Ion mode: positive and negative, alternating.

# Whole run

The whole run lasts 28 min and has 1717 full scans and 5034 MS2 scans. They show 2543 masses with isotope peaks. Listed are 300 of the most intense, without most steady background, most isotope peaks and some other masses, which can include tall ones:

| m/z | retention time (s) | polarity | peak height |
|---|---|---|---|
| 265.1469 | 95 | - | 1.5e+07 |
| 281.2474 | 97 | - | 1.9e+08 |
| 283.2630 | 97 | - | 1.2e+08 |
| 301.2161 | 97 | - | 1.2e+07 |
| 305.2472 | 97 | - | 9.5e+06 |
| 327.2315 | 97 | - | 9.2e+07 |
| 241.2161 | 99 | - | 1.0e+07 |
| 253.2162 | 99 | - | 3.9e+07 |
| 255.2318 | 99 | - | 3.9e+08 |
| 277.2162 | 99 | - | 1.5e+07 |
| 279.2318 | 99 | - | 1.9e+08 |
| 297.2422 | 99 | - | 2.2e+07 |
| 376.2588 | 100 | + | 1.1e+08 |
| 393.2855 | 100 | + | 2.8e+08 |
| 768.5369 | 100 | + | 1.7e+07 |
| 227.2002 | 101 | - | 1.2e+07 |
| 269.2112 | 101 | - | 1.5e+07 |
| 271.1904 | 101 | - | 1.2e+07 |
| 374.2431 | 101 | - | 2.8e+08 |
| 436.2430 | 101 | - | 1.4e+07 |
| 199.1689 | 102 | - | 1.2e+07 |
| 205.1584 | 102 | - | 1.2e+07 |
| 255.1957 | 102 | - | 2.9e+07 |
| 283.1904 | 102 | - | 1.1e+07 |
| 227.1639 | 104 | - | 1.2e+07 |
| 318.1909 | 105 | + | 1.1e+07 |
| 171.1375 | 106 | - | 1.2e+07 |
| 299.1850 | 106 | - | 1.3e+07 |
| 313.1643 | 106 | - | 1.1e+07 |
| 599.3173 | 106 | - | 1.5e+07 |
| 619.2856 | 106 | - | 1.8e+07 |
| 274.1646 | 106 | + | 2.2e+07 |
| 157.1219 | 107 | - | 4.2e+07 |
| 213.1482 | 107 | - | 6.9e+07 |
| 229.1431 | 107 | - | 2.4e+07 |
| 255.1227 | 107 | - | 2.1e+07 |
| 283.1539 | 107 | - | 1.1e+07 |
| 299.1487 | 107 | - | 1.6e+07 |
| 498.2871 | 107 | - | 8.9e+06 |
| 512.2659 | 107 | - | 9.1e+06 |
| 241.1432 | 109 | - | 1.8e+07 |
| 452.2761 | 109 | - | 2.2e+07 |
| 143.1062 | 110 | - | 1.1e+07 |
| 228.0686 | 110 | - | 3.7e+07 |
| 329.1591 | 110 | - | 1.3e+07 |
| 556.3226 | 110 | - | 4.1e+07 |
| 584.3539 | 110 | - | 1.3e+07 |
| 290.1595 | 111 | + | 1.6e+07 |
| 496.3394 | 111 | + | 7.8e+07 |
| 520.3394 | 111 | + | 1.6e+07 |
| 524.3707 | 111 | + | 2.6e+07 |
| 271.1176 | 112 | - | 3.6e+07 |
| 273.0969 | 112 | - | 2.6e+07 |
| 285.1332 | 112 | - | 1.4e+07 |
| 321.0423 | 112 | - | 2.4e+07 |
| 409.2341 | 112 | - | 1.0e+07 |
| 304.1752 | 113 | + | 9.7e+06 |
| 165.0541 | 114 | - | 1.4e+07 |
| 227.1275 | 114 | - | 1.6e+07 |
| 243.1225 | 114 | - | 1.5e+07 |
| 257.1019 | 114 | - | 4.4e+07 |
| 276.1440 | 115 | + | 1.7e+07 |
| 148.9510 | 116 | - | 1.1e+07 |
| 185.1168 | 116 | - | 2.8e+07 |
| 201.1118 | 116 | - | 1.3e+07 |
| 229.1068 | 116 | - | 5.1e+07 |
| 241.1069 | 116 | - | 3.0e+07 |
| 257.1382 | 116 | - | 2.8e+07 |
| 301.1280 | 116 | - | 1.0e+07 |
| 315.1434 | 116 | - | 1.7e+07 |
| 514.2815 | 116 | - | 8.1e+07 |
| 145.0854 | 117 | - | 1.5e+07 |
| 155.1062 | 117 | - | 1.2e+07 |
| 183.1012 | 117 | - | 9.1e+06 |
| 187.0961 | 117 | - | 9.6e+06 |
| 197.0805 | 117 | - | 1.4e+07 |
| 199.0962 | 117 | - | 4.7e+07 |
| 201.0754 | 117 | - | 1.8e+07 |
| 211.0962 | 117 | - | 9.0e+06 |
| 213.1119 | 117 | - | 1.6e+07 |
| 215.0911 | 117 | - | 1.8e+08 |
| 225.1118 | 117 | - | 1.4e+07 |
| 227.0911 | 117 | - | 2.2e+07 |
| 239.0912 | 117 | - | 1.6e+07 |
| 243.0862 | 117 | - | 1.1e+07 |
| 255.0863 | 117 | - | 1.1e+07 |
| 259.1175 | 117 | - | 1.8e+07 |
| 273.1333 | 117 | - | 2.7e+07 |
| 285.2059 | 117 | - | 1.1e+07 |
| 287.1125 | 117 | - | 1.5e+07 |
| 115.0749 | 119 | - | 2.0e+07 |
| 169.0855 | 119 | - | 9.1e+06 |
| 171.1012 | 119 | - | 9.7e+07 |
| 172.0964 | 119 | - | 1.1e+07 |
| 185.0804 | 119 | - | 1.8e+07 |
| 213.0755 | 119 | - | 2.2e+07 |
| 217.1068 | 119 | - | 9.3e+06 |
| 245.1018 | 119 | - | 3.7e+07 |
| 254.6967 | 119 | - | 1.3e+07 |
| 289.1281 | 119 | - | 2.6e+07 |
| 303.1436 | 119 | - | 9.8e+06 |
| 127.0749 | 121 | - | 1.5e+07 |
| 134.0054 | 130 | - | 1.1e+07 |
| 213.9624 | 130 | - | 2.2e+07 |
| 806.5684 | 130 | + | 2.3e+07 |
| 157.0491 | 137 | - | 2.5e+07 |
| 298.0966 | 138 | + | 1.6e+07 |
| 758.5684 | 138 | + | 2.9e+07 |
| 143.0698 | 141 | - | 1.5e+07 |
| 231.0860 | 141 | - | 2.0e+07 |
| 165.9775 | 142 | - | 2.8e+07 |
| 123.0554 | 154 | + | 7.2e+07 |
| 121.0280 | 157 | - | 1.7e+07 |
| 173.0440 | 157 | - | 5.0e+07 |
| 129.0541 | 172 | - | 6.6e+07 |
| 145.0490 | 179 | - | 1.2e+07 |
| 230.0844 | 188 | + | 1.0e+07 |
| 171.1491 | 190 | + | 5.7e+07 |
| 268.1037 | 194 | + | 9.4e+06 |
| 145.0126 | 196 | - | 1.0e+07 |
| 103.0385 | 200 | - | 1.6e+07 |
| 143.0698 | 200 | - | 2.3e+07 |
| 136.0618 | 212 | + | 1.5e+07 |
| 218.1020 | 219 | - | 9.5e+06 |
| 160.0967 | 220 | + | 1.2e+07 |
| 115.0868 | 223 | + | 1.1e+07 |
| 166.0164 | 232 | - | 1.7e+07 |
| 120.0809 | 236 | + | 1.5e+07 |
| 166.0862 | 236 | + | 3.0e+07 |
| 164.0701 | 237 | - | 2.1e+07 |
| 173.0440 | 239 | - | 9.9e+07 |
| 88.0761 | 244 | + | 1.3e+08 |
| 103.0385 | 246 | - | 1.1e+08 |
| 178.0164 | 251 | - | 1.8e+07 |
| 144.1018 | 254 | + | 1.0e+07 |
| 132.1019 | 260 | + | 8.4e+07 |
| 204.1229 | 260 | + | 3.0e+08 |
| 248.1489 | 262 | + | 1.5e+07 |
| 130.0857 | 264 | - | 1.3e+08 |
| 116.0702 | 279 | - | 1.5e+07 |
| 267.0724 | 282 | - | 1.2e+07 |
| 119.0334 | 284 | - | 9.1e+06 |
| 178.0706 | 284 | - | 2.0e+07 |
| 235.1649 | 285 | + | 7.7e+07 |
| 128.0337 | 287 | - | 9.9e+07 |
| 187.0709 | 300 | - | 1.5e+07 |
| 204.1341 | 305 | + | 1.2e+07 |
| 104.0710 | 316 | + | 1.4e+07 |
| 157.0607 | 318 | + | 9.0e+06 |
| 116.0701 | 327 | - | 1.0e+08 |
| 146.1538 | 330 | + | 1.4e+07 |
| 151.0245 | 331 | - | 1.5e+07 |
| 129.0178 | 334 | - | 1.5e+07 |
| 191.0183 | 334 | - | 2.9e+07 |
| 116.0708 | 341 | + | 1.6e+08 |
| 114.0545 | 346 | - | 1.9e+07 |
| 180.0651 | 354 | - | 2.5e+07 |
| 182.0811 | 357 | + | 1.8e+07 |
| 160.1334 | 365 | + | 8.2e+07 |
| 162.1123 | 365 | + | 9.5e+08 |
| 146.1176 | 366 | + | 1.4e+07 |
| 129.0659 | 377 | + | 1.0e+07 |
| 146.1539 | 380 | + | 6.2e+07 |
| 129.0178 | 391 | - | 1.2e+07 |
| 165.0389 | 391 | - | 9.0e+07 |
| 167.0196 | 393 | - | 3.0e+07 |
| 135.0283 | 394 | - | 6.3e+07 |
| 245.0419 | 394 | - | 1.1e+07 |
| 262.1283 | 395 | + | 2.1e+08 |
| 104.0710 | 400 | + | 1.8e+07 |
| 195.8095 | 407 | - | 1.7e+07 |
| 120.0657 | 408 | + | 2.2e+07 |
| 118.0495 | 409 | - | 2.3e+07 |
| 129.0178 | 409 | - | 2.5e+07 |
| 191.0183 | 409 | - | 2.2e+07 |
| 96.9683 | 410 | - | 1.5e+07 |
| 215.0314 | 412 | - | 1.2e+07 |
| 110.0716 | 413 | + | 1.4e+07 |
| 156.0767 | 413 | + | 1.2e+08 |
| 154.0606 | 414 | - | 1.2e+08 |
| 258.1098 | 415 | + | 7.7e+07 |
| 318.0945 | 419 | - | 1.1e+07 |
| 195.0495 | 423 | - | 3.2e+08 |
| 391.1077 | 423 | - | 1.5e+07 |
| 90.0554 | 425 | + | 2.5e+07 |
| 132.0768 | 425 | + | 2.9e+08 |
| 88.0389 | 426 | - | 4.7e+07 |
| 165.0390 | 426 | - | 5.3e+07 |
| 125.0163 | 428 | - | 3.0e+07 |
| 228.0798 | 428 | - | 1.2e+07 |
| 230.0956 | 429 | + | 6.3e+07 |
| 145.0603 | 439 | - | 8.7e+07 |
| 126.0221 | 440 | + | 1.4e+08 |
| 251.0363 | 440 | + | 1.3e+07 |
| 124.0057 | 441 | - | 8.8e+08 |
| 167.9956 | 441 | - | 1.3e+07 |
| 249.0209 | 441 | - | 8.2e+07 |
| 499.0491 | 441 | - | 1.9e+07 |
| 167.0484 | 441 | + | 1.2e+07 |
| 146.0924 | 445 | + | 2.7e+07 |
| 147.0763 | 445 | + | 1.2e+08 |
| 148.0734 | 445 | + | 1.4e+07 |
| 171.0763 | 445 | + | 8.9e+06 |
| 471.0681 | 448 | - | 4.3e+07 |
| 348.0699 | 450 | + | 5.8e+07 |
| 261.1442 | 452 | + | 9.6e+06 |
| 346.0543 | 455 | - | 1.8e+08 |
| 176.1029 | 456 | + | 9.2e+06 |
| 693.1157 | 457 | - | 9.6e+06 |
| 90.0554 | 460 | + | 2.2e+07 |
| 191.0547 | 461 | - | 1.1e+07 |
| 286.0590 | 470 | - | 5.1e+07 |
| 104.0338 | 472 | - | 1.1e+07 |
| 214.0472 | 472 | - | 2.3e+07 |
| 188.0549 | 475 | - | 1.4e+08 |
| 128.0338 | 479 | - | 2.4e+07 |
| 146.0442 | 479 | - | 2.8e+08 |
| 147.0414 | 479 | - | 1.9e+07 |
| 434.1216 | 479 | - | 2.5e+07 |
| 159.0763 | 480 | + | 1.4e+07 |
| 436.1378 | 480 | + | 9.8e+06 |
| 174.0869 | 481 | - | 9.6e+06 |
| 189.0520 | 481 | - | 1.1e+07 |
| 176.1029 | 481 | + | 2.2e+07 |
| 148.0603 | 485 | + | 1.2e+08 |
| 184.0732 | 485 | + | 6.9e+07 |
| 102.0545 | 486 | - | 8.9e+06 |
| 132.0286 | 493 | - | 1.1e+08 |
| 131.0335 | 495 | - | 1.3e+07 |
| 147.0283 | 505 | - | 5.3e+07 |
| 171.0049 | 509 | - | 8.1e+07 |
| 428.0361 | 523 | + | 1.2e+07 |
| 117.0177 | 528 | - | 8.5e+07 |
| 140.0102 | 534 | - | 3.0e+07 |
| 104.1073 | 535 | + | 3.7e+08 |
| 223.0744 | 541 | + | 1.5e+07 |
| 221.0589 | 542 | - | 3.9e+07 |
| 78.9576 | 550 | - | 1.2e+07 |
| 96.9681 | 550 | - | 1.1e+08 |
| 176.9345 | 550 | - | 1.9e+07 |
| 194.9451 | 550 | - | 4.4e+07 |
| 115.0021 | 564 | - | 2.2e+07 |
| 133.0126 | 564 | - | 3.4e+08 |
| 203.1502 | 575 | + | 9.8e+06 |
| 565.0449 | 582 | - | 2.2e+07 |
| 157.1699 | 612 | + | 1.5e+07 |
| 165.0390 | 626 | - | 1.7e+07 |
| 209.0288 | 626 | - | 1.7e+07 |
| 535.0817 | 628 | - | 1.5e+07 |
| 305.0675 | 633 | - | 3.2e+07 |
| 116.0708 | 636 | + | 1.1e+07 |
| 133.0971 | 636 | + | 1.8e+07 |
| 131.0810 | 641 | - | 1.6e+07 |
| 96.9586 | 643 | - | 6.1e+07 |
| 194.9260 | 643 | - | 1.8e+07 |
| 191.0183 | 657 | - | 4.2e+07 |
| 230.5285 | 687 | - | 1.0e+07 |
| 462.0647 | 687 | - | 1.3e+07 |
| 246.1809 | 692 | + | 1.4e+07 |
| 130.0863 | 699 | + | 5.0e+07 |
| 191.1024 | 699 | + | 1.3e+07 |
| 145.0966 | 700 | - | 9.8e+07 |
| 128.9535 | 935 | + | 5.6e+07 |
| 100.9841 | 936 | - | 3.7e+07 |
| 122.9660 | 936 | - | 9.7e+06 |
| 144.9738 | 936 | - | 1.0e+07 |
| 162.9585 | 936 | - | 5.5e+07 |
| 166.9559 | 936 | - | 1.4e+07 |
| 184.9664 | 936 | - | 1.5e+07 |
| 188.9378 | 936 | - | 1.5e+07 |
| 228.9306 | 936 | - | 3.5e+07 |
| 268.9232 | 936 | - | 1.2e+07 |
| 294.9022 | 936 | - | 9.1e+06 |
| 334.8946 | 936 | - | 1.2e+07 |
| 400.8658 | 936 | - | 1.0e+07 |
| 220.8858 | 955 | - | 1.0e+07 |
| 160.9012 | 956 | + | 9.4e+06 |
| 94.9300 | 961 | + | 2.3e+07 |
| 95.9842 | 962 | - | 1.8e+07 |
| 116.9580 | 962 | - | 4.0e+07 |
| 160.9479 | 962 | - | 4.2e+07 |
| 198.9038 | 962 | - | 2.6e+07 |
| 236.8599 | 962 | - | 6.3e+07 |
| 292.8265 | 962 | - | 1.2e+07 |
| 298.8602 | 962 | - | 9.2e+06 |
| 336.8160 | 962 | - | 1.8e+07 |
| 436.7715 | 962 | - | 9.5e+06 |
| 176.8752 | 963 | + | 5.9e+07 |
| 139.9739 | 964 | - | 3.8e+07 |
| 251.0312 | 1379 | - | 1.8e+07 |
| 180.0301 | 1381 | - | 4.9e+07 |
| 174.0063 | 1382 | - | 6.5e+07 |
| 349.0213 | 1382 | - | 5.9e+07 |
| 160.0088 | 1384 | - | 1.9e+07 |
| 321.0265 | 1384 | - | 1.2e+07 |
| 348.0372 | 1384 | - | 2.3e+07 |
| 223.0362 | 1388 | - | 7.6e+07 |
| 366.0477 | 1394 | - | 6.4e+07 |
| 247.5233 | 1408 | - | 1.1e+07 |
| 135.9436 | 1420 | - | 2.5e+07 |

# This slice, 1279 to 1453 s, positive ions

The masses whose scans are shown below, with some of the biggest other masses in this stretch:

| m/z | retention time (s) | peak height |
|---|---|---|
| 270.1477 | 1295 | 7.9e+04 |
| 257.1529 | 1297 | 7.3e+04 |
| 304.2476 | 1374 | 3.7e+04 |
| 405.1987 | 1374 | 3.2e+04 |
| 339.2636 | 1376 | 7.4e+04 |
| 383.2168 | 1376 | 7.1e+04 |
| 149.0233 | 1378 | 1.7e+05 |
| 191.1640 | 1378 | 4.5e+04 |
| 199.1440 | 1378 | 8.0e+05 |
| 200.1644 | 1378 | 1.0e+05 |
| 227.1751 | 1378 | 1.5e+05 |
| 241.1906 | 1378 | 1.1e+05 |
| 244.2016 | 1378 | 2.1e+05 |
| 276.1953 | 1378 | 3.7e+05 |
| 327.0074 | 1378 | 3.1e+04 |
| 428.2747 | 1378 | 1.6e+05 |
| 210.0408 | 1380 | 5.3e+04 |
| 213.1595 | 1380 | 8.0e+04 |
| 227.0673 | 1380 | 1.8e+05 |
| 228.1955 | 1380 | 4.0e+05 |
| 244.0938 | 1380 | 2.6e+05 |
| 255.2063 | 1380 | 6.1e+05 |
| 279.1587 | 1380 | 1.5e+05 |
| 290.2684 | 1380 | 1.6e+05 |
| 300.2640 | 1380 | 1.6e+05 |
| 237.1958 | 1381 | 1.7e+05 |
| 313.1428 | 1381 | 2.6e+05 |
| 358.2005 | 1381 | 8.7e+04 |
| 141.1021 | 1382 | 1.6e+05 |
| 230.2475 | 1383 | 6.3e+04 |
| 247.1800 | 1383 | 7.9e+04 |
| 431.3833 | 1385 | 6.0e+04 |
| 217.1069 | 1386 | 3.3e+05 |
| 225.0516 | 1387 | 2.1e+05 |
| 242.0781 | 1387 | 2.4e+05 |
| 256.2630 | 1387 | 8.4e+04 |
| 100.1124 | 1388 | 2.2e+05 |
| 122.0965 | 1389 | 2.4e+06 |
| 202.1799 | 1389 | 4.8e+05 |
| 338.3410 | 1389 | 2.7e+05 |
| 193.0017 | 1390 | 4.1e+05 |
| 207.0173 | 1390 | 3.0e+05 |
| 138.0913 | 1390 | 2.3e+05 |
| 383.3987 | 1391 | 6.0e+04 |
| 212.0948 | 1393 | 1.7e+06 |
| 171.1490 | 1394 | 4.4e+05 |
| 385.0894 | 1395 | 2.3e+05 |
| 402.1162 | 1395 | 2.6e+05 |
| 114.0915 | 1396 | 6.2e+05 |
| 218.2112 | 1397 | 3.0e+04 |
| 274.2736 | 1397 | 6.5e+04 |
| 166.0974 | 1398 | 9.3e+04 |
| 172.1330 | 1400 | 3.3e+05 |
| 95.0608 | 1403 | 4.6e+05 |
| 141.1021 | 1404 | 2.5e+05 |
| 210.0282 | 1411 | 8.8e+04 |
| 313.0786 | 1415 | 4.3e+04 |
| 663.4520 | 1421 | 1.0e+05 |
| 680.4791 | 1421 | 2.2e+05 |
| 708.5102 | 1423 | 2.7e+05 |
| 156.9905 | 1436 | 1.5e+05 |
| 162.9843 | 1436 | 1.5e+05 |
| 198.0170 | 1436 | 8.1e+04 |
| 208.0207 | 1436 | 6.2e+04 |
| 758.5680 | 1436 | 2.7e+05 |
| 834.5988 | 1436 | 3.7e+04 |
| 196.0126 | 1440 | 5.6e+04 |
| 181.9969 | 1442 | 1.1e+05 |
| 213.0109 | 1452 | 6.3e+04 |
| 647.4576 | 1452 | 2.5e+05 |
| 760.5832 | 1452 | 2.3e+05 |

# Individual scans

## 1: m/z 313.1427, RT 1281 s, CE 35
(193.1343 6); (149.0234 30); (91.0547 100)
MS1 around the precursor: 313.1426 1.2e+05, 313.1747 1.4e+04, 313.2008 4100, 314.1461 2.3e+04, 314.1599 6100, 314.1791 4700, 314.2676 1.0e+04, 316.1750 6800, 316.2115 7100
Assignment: [M+H]+ of C19H20O4; probably Benzyl butyl phthalate, CCCCOC(=O)c1ccccc1C(=O)OCc1ccccc1 or a near isomer. Class: Benzene and substituted derivatives.
Fragment ions:
91.0547: C7H7+
149.0234: C8H5O3+

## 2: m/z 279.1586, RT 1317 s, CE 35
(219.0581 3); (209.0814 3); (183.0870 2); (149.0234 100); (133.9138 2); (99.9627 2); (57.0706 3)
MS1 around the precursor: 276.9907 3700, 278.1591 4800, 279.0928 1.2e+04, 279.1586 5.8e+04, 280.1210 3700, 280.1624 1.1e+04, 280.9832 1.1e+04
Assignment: The ion is C16H23O4+. A better scan would help confirm this.
Structure candidates for C16H22O4 [M+H]+, most likely first:
0.18 Dibutyl phthalate, CCCCOC(=O)c1ccccc1C(=O)OCCCC
0.04 Diisobutyl phthalate, CC(C)COC(=O)c1ccccc1C(=O)OCC(C)C
0.04 Octyl hydrogen phthalate, CCCCCCCCOC(=O)c1ccccc1C(=O)O
0.74 other
Fragment ions:
149.0234: C8H5O3+

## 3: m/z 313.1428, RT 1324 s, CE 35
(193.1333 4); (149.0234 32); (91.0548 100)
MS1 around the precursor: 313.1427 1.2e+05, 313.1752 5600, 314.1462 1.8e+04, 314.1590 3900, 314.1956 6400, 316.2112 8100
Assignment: [M+H]+ of C19H20O4; probably Benzyl butyl phthalate, CCCCOC(=O)c1ccccc1C(=O)OCc1ccccc1 or a near isomer. Class: Benzene and substituted derivatives.
Fragment ions:
91.0548: C7H7+
149.0234: C8H5O3+

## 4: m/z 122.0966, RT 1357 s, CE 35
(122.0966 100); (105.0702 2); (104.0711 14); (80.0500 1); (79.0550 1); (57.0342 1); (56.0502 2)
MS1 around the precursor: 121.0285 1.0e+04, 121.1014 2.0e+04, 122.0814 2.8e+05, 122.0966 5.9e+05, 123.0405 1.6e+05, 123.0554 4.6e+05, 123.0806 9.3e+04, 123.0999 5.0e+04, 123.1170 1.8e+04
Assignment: The ion is C8H12N+.

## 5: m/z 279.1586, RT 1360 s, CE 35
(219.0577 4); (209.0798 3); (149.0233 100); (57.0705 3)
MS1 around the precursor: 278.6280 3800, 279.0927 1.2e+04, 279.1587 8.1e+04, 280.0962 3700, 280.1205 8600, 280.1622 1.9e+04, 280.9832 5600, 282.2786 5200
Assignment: [M+H]+ of C16H22O4; probably Dibutyl phthalate, CCCCOC(=O)c1ccccc1C(=O)OCCCC or a near isomer. Class: Benzene and substituted derivatives.
Fragment ions:
149.0233: C8H5O3+

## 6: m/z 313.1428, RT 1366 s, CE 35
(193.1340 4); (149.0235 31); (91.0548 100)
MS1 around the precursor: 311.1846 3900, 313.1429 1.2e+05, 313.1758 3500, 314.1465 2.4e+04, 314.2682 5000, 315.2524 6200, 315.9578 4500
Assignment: [M+H]+ of C19H20O4; probably Benzyl butyl phthalate, CCCCOC(=O)c1ccccc1C(=O)OCc1ccccc1 or a near isomer.
Fragment ions:
91.0548: C7H7+
149.0235: C8H5O3+

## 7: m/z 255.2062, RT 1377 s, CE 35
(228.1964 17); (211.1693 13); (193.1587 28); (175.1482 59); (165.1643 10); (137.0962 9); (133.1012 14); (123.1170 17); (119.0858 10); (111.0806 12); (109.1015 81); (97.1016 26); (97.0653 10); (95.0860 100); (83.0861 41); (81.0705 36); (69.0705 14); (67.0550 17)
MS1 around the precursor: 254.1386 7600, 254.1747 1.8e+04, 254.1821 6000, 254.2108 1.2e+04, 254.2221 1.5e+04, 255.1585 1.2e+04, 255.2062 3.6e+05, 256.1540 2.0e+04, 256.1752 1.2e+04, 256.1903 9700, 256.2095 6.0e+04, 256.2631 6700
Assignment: The ion is C14H27N2O2+.
Fragment ions:
67.0550: C5H7+
69.0705: C5H9+
81.0705: C6H9+
83.0861: C6H11+
95.0860: C7H11+
97.0653: C6H9O+
97.1016: C7H13+
109.1015: C8H13+
111.0806: C7H11O+
119.0858: C9H11+
123.1170: C9H15+
133.1012: C10H13+
137.0962: C9H13O+
165.1643: C12H21+ (C2H6N2O2 lost)
175.1482: C13H19+
193.1587: C13H21O+ (CH6N2O lost)
211.1693: C13H23O2+ (CH4N2 lost)
228.1964: C13H26NO2+ (HCN lost)

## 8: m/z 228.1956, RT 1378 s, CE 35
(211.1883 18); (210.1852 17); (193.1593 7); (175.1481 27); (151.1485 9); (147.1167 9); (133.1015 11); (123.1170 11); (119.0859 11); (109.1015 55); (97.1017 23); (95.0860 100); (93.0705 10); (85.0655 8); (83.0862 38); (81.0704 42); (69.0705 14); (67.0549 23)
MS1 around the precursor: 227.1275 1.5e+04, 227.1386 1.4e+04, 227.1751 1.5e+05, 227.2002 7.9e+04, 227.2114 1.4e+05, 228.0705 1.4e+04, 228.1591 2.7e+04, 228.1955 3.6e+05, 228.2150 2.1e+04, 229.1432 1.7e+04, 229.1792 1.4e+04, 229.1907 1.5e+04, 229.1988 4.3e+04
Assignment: Appears at about the same time as scan 7, whose fragments include this mass, so it may be a piece formed before the scan. From this scan alone: The ion is C13H26NO2+.
Fragment ions:
67.0549: C5H7+
69.0705: C5H9+
81.0704: C6H9+
83.0862: C6H11+
85.0655: C5H9O+
93.0705: C7H9+
95.0860: C7H11+
97.1017: C7H13+
109.1015: C8H13+
119.0859: C9H11+
123.1170: C9H15+
133.1015: C10H13+
147.1167: C11H15+
151.1485: C11H19+ (C2H7NO2 lost)
175.1481: C13H19+ (2 H2O + NH3 lost)
193.1593: C13H21O+ (H2O + NH3 lost)
210.1852: C13H24NO+ (H2O lost)

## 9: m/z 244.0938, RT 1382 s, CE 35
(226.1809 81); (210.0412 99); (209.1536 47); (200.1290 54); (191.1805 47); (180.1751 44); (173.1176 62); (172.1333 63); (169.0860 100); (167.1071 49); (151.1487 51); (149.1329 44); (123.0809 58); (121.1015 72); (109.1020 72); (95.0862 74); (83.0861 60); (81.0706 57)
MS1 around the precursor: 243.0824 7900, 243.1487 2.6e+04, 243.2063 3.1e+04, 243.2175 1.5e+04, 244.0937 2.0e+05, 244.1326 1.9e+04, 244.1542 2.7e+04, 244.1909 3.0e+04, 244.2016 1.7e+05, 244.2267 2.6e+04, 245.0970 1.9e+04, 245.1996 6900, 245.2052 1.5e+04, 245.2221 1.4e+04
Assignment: Small ions: 109.1020 C8H13+, 95.0862 C7H11+, 83.0861 C6H11+, 81.0706 C6H9+. Formula: undetermined. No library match. The spectrum may be mixed.

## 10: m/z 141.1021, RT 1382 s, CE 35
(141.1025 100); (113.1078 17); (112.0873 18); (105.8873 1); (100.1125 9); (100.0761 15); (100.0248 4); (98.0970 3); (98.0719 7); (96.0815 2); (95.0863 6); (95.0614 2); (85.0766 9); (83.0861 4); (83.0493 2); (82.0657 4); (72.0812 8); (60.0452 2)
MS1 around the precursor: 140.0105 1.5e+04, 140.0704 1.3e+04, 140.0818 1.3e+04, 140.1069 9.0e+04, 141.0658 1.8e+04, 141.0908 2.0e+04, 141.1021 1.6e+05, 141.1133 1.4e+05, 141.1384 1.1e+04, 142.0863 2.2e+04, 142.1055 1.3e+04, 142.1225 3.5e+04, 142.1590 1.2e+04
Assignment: The ion is C7H13N2O+. The spectrum may be mixed.
Fragment ions:
60.0452: C2H6NO+ (C5H7N lost)
72.0812: C4H10N+ (C3H3NO lost)
82.0657: C5H8N+ (C2H5NO lost)
83.0493: C5H7O+ (C2H6N2 lost)
83.0861: C6H11+ (CH2N2O lost)
85.0766: C4H9N2+ (C3H4O lost)
95.0614: C5H7N2+ (C2H6O lost)
96.0815: C6H10N+ (CH3NO lost)
98.0970: C6H12N+ (HNCO lost)
100.0761: C5H10NO+ (C2H3N lost)
113.1078: C6H13N2+ (CO lost)
141.1025: precursor

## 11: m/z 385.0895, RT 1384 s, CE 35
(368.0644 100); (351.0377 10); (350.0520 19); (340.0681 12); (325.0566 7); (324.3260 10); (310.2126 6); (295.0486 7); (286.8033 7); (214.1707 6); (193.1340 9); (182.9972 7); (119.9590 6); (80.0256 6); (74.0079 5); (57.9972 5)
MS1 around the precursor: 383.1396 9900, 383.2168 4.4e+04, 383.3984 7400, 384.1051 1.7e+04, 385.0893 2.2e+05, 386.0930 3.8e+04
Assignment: Mass differences fit NH3 to 368.0644, H2O + NH3 to 350.0520, CH3NO to 340.0681. Formula candidates: C12H21N2O10S+ 0.43. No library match.

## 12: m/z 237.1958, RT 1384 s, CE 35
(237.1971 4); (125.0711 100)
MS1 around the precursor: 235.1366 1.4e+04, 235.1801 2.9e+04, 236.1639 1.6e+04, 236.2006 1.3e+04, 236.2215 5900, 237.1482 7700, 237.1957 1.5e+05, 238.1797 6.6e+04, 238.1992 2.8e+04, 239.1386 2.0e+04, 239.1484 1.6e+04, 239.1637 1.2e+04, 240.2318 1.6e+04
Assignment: Likely formula C14H24N2O ([M+H]+, ion C14H25N2O+).
Fragment ions:
125.0711: C6H9N2O+
237.1971: precursor

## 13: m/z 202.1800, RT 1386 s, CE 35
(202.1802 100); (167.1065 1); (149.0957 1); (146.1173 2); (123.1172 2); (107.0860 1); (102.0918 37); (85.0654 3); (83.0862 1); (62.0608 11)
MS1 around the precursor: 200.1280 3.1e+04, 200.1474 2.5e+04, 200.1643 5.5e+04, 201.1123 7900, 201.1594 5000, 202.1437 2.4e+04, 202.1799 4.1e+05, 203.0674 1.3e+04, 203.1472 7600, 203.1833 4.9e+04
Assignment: C11H23NO2, seen as [M+H]+. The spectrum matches 4-Hydroxy-1-(2-hydroxyethyl)-2,2,6,6-tetramethylpiperidine, CC1(C)CC(O)CC(C)(C)N1CCO (MSI level 2). Stereochemistry is not determined.
Fragment ions:
62.0608: C2H8NO+
83.0862: C6H11+
85.0654: C5H9O+
102.0918: C5H12NO+
123.1172: C9H15+
146.1173: C7H16NO2+ (C4H8 lost)
202.1802: precursor

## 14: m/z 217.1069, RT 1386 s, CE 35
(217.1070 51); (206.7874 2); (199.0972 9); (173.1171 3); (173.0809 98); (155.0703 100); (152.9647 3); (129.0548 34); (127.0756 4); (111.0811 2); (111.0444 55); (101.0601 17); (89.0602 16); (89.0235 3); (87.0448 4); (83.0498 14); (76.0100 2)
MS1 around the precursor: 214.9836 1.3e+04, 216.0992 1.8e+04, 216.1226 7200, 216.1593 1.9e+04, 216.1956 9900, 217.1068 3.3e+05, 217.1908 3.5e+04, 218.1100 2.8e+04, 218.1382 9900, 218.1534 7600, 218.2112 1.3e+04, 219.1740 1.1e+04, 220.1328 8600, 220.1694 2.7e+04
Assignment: Tentatively Lactone G (AA-DEG), O=C1CCCCC(=O)OCCOCCO1 (C10H16O5, [M+H]+).
Structure candidates for C10H16O5 [M+H]+, most likely first:
0.62 Lactone G (AA-DEG), O=C1CCCCC(=O)OCCOCCO1
0.38 other
Fragment ions:
83.0498: C5H7O+
87.0448: C4H7O2+
89.0602: C4H9O2+
101.0601: C5H9O2+
111.0444: C6H7O2+
129.0548: C6H9O3+ (C4H8O2 lost)
155.0703: C8H11O3+ (C2H6O2 lost)
173.0809: C8H13O4+ (C2H4O lost)
199.0972: C10H15O4+ (H2O lost)
217.1070: precursor

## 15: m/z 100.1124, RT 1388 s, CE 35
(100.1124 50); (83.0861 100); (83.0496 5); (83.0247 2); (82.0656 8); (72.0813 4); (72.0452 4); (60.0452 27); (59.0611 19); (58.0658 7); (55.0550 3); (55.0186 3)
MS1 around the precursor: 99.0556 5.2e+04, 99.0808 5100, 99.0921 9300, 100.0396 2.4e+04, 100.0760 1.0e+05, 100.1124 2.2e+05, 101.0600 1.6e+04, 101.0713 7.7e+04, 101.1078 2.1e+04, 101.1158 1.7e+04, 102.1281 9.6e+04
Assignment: The ion is C6H14N+.
Fragment ions:
58.0658: C3H8N+ (C3H6 lost)
83.0861: C6H11+ (NH3 lost)
100.1124: precursor

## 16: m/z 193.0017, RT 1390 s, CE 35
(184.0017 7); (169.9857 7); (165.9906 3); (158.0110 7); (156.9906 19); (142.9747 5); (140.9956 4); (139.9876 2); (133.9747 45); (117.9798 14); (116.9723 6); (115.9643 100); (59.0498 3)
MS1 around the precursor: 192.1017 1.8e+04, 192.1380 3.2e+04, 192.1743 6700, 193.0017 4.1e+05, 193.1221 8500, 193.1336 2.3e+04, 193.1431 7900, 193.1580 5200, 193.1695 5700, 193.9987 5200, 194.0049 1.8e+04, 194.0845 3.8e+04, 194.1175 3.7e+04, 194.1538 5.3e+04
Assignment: Likely inorganic or metal-containing ion.

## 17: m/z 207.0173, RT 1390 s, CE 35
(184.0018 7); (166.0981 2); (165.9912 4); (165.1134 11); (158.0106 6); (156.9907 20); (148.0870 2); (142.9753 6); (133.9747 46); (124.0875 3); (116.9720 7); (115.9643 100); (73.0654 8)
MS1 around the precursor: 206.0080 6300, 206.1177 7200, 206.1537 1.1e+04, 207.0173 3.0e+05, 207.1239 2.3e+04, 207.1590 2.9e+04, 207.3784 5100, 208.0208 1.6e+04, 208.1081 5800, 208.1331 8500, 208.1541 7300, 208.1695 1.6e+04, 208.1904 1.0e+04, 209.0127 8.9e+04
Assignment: Likely inorganic or metal-containing ion. A better scan would help confirm this.

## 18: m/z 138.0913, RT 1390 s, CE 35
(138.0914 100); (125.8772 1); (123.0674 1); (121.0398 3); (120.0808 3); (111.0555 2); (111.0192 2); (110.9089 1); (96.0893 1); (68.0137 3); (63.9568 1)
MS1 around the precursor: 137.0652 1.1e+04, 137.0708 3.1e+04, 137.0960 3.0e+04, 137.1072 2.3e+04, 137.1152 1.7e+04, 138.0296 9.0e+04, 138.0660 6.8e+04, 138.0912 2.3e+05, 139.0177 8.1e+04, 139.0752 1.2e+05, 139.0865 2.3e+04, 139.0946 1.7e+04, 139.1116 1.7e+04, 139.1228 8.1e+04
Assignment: Mass differences fit H2O to 120.0808. Small ions: 68.0137 C3H2NO+. Formula: undetermined. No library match.

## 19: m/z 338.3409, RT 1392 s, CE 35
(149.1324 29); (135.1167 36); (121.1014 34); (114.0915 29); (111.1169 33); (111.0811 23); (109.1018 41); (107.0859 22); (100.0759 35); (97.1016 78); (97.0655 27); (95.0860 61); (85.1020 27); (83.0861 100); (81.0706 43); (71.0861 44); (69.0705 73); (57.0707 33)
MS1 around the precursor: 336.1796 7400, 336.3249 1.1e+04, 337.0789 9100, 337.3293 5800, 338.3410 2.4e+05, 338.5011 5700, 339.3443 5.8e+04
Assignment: Likely formula C22H43NO ([M+H]+, ion C22H44NO+).
Fragment ions:
57.0707: C4H9+
69.0705: C5H9+
71.0861: C5H11+
81.0706: C6H9+
83.0861: C6H11+
85.1020: C6H13+
95.0860: C7H11+
97.0655: C6H9O+
97.1016: C7H13+
100.0759: C5H10NO+
107.0859: C8H11+
109.1018: C8H13+
111.0811: C7H11O+
111.1169: C8H15+
114.0915: C6H12NO+
121.1014: C9H13+
135.1167: C10H15+
149.1324: C11H17+

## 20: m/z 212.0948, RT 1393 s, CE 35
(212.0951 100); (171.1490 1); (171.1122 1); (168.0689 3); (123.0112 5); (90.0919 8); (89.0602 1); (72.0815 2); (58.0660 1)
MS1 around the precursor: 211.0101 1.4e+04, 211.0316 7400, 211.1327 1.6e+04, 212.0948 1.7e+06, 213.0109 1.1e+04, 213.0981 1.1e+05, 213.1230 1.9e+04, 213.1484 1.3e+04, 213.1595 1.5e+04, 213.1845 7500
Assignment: The ion is C7H18NO4S+. Class: Organic sulfonic acids and derivatives.
Fragment ions:
58.0660: C3H8N+
72.0815: C4H10N+
89.0602: C4H9O2+
90.0919: C4H12NO+
123.0112: C3H7O3S+ (C4H11NO lost)
168.0689: C5H14NO3S+ (C2H4O lost)
212.0951: precursor

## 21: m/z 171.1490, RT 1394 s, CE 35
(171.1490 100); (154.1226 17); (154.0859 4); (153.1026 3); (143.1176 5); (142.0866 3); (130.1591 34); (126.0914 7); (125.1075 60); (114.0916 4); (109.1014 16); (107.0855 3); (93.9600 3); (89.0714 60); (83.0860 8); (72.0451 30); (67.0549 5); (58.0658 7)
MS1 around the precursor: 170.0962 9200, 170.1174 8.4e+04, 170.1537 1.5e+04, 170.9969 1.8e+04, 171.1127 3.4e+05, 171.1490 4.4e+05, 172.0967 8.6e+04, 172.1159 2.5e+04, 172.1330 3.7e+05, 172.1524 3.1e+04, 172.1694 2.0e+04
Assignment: Likely formula C9H18N2O ([M+H]+, ion C9H19N2O+).
Fragment ions:
58.0658: C3H8N+
67.0549: C5H7+
72.0451: C3H6NO+ (C6H13N lost)
83.0860: C6H11+ (C3H8N2O lost)
89.0714: C3H9N2O+ (C6H10 lost)
107.0855: C8H11+
109.1014: C8H13+ (CH6N2O lost)
114.0916: C6H12NO+ (C3H7N lost)
125.1075: C7H13N2+ (C2H6O lost)
126.0914: C7H12NO+ (C2H7N lost)
143.1176: C7H15N2O+ (C2H4 lost)
154.1226: C9H16NO+ (NH3 lost)
171.1490: precursor

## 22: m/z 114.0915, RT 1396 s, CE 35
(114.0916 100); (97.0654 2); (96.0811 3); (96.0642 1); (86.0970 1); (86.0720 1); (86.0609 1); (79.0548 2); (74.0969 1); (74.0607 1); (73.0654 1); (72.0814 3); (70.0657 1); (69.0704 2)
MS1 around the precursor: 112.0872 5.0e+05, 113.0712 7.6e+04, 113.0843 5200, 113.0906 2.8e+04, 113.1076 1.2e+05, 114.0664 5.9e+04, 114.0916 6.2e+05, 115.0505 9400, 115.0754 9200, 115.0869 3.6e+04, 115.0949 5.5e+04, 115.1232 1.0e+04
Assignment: The ion is C6H12NO+.
Fragment ions:
69.0704: C5H9+ (CH3NO lost)
70.0657: C4H8N+ (C2H4O lost)
72.0814: C4H10N+ (C2H2O lost)
73.0654: C4H9O+ (C2H3N lost)
74.0607: C3H8NO+ (C3H4 lost)
79.0548: C6H7+ (H2O + NH3 lost)
86.0609: C4H8NO+ (C2H4 lost)
86.0970: C5H12N+ (CO lost)
96.0811: C6H10N+ (H2O lost)
97.0654: C6H9O+ (NH3 lost)
114.0916: precursor

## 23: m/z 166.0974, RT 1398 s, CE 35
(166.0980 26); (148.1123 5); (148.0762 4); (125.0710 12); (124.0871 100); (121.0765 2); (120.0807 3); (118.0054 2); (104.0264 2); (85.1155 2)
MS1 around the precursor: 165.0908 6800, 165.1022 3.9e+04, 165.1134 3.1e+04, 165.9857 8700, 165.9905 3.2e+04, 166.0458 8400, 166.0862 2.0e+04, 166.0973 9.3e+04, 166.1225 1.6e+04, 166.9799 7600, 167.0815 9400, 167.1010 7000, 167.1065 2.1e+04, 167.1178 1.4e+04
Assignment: Likely formula C8H11N3O ([M+H]+, ion C8H12N3O+).
Structure candidates for C8H11N3O [M+H]+, most likely first:
0.08 N-(2,5-dimethylpyrimidin-4-yl)acetamide, CC(=O)Nc1nc(C)ncc1C (in silico)
0.06 N-(2,6-dimethylpyrimidin-4-yl)acetamide, CC(=O)Nc1cc(C)nc(C)n1 (in silico)
0.06 N-(4,6-dimethylpyrimidin-2-yl)acetamide, CC(=O)Nc1nc(C)cc(C)n1
0.80 other
Fragment ions:
124.0871: C6H10N3+ (C2H2O lost)
125.0710: C6H9N2O+ (C2H3N lost)
166.0980: precursor

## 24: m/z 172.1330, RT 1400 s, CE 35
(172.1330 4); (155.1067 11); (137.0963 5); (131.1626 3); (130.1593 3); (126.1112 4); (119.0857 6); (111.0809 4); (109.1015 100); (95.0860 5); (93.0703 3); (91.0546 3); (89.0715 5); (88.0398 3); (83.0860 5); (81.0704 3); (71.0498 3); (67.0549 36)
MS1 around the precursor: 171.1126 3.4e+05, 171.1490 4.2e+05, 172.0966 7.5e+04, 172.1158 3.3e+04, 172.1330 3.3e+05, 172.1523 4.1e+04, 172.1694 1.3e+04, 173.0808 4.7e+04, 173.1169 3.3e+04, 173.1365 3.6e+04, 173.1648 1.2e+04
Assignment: The ion is C9H18NO2+.
Fragment ions:
67.0549: C5H7+
83.0860: C6H11+ (C3H7NO2 lost)
95.0860: C7H11+ (C2H7NO2 lost)
109.1015: C8H13+ (CH5NO2 lost)
119.0857: C9H11+ (2 H2O + NH3 lost)
137.0963: C9H13O+ (H2O + NH3 lost)
155.1067: C9H15O2+ (NH3 lost)
172.1330: precursor

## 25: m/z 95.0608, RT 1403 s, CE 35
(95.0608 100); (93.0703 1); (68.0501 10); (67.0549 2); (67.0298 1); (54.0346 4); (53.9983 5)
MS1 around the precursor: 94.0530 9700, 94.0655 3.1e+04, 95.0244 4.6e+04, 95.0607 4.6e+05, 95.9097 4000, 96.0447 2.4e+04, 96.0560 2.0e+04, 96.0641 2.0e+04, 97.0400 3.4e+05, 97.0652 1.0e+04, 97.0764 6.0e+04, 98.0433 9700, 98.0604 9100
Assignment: The ion is C5H7N2+.
Fragment ions:
54.0346: C3H4N+ (C2H3N lost)
67.0298: C3H3N2+ (C2H4 lost)
68.0501: C4H6N+ (HCN lost)
95.0608: precursor

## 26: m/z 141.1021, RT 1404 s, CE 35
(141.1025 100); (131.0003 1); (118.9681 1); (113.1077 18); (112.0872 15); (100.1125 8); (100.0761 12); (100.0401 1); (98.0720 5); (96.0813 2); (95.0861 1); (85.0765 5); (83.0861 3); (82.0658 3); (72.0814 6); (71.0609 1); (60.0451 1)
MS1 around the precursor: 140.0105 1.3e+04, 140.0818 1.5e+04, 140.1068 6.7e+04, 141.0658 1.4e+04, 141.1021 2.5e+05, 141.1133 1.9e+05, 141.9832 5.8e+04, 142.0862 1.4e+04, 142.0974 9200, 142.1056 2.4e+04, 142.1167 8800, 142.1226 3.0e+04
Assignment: The ion is C7H13N2O+.
Fragment ions:
60.0451: C2H6NO+ (C5H7N lost)
71.0609: C3H7N2+ (C4H6O lost)
72.0814: C4H10N+ (C3H3NO lost)
82.0658: C5H8N+ (C2H5NO lost)
83.0861: C6H11+ (CH2N2O lost)
85.0765: C4H9N2+ (C3H4O lost)
96.0813: C6H10N+ (CH3NO lost)
100.0761: C5H10NO+ (C2H3N lost)
113.1077: C6H13N2+ (CO lost)
141.1025: precursor

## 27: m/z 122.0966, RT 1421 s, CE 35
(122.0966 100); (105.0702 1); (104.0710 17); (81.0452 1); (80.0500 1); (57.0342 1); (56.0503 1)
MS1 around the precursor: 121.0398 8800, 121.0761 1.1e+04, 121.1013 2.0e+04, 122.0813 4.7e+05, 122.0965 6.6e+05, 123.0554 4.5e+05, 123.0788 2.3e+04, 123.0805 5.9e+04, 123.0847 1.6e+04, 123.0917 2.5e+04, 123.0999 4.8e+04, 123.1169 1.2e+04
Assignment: The ion is C8H12N+.

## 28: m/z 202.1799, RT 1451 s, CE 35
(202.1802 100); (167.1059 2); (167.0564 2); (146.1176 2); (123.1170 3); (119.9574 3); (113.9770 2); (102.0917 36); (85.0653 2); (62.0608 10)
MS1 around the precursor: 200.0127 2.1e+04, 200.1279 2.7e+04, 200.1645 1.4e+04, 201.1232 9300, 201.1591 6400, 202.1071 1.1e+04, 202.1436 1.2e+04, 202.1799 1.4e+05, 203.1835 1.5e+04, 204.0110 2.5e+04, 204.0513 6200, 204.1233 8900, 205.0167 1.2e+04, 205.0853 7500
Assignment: Tentatively 4-Hydroxy-1-(2-hydroxyethyl)-2,2,6,6-tetramethylpiperidine, CC1(C)CC(O)CC(C)(C)N1CCO or a related isomer (C11H23NO2, [M+H]+).
Structure candidates for C11H23NO2 [M+H]+, most likely first:
0.39 4-Hydroxy-1-(2-hydroxyethyl)-2,2,6,6-tetramethylpiperidine, CC1(C)CC(O)CC(C)(C)N1CCO
0.04 1-(2-hydroxyethyl)-2,2,5,6-tetramethylpiperidin-4-ol, CC1C(O)CC(C)(C)N(CCO)C1C
0.04 1-(2-hydroxyethyl)-2,2,5,5-tetramethylpiperidin-4-ol, CC1(C)CN(CCO)C(C)(C)CC1O
0.53 other
Fragment ions:
62.0608: C2H8NO+
85.0653: C5H9O+
102.0917: C5H12NO+
123.1170: C9H15+
146.1176: C7H16NO2+ (C4H8 lost)
202.1802: precursor

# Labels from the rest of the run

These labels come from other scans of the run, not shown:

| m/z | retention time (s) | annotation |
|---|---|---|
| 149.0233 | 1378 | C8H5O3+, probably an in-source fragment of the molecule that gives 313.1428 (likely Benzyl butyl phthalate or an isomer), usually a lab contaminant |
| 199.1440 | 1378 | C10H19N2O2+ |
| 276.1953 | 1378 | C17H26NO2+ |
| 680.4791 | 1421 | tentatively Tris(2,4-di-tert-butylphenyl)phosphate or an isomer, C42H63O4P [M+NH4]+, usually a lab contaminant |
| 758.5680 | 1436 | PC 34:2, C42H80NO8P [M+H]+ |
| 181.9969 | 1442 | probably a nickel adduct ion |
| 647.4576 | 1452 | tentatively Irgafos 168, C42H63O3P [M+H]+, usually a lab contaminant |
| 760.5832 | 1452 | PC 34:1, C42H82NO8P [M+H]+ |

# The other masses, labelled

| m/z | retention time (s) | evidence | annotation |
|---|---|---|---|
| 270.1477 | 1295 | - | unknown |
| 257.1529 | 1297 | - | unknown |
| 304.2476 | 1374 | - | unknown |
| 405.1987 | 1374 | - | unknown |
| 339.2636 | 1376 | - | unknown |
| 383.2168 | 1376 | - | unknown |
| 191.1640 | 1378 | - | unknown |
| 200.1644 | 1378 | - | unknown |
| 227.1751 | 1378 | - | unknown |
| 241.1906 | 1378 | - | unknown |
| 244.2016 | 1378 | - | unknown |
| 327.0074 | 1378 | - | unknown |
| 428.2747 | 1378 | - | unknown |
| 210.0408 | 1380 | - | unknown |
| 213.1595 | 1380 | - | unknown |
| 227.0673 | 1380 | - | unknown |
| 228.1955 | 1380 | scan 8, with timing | C13H26NO2+, probably an in-source fragment of the molecule that gives 255.2063 (C14H27N2O2+) |
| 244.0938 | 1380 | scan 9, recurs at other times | unknown (perhaps background, or a peak's tail) |
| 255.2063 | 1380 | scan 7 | C14H27N2O2+ |
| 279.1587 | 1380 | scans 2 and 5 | likely Dibutyl phthalate or an isomer, C16H22O4 [M+H]+, usually a lab contaminant |
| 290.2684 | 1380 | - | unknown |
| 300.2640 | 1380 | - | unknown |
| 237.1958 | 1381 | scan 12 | probably C14H24N2O [M+H]+ |
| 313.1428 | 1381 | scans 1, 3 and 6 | likely Benzyl butyl phthalate or an isomer, C19H20O4 [M+H]+, usually a lab contaminant |
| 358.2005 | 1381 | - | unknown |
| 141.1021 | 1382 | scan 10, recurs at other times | C7H13N2O+ (the spectrum may be mixed) (perhaps background, or a peak's tail) |
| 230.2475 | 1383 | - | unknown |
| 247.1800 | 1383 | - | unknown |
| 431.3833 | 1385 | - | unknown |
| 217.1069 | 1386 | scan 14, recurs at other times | tentatively Lactone G (AA-DEG), C10H16O5 [M+H]+, usually a lab contaminant (perhaps background, or a peak's tail) |
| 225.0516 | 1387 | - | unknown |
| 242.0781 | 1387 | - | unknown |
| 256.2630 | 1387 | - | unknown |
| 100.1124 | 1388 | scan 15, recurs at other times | C6H14N+ (perhaps background, or a peak's tail) |
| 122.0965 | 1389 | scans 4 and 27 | probably C8H12N+ |
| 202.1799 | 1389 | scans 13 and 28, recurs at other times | putatively 4-Hydroxy-1-(2-hydroxyethyl)-2,2,6,6-tetramethylpiperidine, C11H23NO2 [M+H]+, usually a lab contaminant (perhaps background, or a peak's tail) |
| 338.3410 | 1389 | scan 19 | probably C22H43NO [M+H]+ |
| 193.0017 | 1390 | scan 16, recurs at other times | probably an inorganic or metal-containing ion (perhaps background, or a peak's tail) |
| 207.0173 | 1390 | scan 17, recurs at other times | probably an inorganic or metal-containing ion (perhaps background, or a peak's tail) |
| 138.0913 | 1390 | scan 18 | unknown |
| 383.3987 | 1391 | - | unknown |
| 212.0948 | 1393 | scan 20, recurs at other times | C7H18NO4S+ (perhaps background, or a peak's tail) |
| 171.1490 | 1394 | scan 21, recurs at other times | probably C9H18N2O [M+H]+ (perhaps background, or a peak's tail) |
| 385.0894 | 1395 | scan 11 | unknown |
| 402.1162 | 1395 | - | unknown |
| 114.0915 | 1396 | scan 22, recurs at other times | C6H12NO+ (perhaps background, or a peak's tail) |
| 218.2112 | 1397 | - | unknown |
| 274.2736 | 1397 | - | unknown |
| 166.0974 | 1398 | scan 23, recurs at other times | probably C8H11N3O [M+H]+ (perhaps background, or a peak's tail) |
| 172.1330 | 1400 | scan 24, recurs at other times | C9H18NO2+ (perhaps background, or a peak's tail) |
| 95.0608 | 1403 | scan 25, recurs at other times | C5H7N2+ (perhaps background, or a peak's tail) |
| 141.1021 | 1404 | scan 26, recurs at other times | C7H13N2O+ (perhaps background, or a peak's tail) |
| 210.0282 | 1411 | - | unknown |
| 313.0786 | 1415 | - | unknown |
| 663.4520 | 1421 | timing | probably [M+H]+ of the molecule that gives 680.4791 (tentatively Tris(2,4-di-tert-butylphenyl)phosphate or an isomer), usually a lab contaminant |
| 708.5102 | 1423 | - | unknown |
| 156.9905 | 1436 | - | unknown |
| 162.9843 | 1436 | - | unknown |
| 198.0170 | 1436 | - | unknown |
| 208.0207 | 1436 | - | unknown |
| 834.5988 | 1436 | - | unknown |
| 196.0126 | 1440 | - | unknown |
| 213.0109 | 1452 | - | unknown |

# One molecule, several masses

- At 1381 s, 2 masses probably come from one molecule, likely Benzyl butyl phthalate or an isomer (C19H20O4), usually a lab contaminant: 313.1428 [M+H]+ and 149.0233 fragment.
- At 1421 s, 2 masses probably come from one molecule, tentatively Tris(2,4-di-tert-butylphenyl)phosphate or an isomer (C42H63O4P), usually a lab contaminant: 680.4791 [M+NH4]+ and 663.4520 [M+H]+.